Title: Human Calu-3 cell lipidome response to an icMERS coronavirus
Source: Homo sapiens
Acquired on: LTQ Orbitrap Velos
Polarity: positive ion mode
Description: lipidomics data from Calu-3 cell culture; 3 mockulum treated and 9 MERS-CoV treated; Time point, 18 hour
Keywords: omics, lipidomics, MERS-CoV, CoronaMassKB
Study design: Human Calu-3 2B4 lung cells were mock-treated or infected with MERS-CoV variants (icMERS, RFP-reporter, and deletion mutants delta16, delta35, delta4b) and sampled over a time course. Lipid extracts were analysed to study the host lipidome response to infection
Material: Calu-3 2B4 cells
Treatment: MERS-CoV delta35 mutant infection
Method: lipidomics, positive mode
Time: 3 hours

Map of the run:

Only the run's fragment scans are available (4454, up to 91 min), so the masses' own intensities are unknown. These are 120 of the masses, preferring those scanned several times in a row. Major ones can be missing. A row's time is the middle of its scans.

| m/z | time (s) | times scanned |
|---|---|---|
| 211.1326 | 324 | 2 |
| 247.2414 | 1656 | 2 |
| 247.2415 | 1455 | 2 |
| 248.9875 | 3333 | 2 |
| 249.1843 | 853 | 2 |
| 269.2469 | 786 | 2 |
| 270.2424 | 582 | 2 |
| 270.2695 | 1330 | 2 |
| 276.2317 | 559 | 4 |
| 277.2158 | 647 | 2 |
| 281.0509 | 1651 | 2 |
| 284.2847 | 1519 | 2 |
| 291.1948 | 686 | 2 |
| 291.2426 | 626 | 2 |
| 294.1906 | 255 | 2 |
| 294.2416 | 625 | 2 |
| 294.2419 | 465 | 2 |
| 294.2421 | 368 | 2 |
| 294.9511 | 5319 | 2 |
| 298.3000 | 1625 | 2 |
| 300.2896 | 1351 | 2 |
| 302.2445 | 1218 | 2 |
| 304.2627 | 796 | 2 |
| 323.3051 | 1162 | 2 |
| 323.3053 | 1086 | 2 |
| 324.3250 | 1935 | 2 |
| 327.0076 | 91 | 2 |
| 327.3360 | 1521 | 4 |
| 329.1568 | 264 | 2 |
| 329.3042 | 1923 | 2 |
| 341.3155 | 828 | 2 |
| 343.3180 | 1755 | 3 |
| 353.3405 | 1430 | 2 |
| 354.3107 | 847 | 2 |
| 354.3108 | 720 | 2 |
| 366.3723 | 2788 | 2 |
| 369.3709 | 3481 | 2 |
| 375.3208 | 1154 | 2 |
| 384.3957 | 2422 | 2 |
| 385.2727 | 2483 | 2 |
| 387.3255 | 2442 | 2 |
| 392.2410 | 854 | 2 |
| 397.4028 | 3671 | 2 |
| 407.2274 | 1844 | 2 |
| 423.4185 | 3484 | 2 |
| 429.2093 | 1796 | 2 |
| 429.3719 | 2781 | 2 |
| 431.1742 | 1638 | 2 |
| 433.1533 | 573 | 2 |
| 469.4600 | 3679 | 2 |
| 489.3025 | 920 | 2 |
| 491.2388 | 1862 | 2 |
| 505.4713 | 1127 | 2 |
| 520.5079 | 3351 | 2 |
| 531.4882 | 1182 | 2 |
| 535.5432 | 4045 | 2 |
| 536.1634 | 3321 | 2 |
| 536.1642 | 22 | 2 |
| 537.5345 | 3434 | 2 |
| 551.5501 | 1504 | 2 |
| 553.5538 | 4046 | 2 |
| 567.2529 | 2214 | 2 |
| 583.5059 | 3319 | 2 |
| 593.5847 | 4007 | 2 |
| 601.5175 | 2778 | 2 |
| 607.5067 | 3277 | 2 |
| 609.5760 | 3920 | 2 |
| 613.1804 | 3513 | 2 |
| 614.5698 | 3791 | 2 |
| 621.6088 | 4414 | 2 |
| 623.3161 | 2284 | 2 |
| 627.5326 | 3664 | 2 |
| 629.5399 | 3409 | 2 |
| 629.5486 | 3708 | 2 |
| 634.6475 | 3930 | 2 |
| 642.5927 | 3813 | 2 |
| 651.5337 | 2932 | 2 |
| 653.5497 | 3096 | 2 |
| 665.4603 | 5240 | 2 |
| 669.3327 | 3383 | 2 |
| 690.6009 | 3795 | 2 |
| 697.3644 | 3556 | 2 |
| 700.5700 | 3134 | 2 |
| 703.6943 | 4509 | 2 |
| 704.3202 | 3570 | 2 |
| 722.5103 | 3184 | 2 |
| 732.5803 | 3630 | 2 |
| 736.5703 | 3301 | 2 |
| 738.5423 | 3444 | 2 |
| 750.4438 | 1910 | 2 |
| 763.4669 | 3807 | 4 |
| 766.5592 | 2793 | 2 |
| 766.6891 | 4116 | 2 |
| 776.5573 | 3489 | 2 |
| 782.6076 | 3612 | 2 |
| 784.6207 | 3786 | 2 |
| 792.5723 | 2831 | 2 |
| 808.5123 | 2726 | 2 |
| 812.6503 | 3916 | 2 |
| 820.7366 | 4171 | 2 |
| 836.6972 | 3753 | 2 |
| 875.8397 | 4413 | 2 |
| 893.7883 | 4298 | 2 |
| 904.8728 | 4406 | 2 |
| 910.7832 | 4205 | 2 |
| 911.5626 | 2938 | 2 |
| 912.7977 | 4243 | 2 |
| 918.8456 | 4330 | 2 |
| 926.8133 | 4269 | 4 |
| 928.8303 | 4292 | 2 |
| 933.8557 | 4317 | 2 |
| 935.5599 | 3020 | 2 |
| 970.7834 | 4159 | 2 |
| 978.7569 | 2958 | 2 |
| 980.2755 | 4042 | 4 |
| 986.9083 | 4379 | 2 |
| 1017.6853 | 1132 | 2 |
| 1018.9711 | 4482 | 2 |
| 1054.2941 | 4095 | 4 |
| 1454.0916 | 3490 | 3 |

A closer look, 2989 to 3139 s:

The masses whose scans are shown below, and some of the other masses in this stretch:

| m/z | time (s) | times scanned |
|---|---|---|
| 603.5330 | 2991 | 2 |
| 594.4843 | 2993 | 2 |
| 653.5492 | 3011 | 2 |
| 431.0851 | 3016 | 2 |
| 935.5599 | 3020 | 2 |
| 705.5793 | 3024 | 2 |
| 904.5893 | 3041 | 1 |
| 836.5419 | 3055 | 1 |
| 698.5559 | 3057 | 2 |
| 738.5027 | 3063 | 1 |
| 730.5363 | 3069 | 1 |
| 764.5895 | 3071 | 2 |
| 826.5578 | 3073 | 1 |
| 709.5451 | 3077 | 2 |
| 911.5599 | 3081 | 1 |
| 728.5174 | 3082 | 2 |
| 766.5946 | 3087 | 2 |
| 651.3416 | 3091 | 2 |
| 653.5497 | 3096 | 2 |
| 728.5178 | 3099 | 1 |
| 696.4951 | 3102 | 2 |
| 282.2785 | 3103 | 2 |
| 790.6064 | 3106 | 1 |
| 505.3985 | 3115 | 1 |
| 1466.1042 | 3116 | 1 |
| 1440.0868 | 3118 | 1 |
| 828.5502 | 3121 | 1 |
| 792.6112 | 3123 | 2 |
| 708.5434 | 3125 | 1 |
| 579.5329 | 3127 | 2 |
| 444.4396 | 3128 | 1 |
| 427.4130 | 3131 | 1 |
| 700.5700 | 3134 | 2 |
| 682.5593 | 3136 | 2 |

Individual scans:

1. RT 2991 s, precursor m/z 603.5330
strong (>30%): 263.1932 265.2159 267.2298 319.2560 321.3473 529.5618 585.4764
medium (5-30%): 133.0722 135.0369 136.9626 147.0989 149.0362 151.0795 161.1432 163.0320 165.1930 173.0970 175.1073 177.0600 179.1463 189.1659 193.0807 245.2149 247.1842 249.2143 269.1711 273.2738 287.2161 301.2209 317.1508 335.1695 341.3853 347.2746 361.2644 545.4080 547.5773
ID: Best ion formula, uncertain: C39H71O4+.

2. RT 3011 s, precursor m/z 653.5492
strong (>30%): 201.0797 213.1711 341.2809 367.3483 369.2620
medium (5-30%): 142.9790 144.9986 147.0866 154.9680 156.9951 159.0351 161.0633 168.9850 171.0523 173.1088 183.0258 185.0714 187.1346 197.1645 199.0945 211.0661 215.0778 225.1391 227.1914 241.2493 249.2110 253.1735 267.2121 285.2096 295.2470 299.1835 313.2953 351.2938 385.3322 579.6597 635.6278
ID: Composition C43H73O4+; not identified further. This scan alone may not settle the call.

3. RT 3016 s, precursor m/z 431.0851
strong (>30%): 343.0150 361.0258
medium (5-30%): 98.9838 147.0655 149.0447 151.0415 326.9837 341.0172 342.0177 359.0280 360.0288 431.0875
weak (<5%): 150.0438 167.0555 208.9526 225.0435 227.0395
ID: Likely metal adduct ion. Confidence 0.54.

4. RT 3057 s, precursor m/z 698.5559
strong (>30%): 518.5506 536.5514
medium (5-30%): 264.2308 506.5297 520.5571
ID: Likely inorganic or metal-containing ion. Confidence 0.80.

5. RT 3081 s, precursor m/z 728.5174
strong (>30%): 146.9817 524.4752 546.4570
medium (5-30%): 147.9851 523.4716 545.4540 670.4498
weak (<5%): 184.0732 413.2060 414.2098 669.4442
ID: Ion C38H76NNaO8P+, likely [M+Na]+ of C38H76NO8P; structure open. Confidence 0.86. Class: Glycerophospholipids.
Assigned peaks: m/z 146.9817 C2H5NaO4P+; m/z 523.4716 C33H63O4+

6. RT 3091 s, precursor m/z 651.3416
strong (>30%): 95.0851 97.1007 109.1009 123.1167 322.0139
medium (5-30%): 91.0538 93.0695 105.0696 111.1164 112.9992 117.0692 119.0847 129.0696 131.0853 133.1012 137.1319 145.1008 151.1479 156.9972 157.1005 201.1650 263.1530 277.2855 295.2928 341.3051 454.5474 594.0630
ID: By mass alone: 157.1005 C12H13+, 151.1479 C11H19+, 145.1008 C11H13+, 137.1319 C10H17+, 133.1012 C10H13+, 131.0853 C10H11+, 129.0696 C10H9+, 123.1167 C9H15+, 117.0692 C9H9+, 111.1164 C8H15+, 109.1009 C8H13+, 105.0696 C8H9+, 97.1007 C7H13+, 95.0851 C7H11+, 93.0695 C7H9+, 91.0538 C7H7+. Possible markers: 91.0538 (benzyl or tropylium). Formula candidates: C40H47N2O6+, score 0.23. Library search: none.

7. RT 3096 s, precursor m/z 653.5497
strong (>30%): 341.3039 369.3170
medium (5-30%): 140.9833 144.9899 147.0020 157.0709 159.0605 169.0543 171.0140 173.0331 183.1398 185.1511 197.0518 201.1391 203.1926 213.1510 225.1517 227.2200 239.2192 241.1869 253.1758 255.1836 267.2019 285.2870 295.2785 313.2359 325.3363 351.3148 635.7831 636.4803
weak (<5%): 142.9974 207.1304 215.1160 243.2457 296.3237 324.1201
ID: Composition C43H73O4+; not identified further. This scan alone may not settle the call.

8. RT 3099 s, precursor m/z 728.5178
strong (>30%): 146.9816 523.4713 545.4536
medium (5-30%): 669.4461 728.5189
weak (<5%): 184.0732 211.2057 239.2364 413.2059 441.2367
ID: Ion C38H76NNaO8P+, likely [M+Na]+ of C38H76NO8P; structure open. Confidence 0.90. Class: Glycerophospholipids.
Assigned peaks: m/z 146.9816 C2H5NaO4P+; m/z 523.4713 C33H63O4+; m/z 669.4461 C35H67NaO8P+ loss of C3H9N; m/z 728.5189 precursor

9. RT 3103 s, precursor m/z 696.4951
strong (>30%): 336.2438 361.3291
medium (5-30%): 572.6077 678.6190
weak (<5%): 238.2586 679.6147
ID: Tentatively the lipid PE 34:3 (C39H72NO8P, [M+H-H2O]+). Confidence 0.59.

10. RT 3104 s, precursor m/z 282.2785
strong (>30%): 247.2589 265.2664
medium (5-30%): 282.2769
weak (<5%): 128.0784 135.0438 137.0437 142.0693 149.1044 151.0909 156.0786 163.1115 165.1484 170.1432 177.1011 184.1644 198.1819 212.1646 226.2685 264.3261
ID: Best ion formula, uncertain: C18H36NO+. Some main peaks are unassigned, so the spectrum may be mixed.

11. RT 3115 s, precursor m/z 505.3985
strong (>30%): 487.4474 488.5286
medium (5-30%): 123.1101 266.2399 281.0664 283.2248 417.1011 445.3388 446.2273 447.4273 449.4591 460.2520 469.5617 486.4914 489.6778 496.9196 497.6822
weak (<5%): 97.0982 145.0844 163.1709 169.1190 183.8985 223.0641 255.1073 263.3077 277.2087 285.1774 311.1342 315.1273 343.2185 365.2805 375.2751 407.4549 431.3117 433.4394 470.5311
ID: Best ion formula, uncertain: C30H53N2O4+. This scan alone may not settle the call.

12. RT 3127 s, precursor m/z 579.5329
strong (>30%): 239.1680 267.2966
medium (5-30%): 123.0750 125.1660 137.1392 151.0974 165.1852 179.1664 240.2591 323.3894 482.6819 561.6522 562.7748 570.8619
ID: Composition C37H71O4+; not identified further. This scan alone may not settle the call.

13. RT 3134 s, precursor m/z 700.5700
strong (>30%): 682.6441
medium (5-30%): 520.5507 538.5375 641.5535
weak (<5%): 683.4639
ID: Best ion formula, uncertain: C40H78NO8+. Some main peaks are unassigned, so the spectrum may be mixed.

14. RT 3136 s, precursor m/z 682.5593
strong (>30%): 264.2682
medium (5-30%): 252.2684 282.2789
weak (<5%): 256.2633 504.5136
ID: Probably HexCer 34:1;O2, C40H77NO8, as [M+H-H2O]+. Confidence 0.81.
Assigned peaks: m/z 252.2684 C17H34N+; m/z 264.2682 C18H34N+; m/z 282.2789 C18H36NO+

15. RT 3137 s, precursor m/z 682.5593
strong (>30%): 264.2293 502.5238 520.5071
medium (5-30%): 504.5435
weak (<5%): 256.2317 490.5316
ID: Best ion formula, uncertain: C40H76NO7+. This scan alone may not settle the call.

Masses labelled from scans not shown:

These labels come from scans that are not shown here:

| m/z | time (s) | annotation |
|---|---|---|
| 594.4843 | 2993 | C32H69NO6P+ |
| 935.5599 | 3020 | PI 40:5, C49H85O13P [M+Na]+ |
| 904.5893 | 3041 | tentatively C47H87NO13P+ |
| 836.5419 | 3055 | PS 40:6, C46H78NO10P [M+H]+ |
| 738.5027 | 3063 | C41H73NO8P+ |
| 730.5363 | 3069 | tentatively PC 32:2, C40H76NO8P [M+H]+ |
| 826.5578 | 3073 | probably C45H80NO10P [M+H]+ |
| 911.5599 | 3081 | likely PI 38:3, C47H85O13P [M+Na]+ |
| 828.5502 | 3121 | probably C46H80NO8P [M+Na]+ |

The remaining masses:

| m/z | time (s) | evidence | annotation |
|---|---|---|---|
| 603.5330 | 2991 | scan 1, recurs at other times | tentatively C39H71O4+ (perhaps background, or a peak's tail) |
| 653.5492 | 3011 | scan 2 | probably C43H73O4+ |
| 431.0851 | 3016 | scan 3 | probably a metal adduct ion |
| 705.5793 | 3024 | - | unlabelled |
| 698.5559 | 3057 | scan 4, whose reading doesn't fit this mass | unlabelled |
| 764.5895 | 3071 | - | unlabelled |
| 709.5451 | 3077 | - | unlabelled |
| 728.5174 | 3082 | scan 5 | probably C38H76NO8P [M+Na]+ |
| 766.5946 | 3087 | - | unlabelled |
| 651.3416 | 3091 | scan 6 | unlabelled |
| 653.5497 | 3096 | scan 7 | probably C43H73O4+ |
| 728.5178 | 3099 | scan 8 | probably C38H76NO8P [M+Na]+ |
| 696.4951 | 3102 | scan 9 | tentatively PE 34:3, C39H72NO8P [M+H-H2O]+ |
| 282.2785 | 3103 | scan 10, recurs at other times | tentatively C18H36NO+ (the spectrum may be mixed) (perhaps background, or a peak's tail) |
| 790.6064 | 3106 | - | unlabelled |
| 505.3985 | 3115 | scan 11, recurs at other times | tentatively C30H53N2O4+ (perhaps background, or a peak's tail) |
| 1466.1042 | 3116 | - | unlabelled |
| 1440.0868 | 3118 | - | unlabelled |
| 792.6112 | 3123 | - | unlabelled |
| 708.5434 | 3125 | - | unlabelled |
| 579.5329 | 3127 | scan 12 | probably C37H71O4+ |
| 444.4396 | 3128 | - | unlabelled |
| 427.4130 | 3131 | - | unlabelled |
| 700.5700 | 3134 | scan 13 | tentatively C40H78NO8+ (the spectrum may be mixed) |
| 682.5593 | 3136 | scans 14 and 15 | likely HexCer 34:1;O2, C40H77NO8 [M+H-H2O]+ |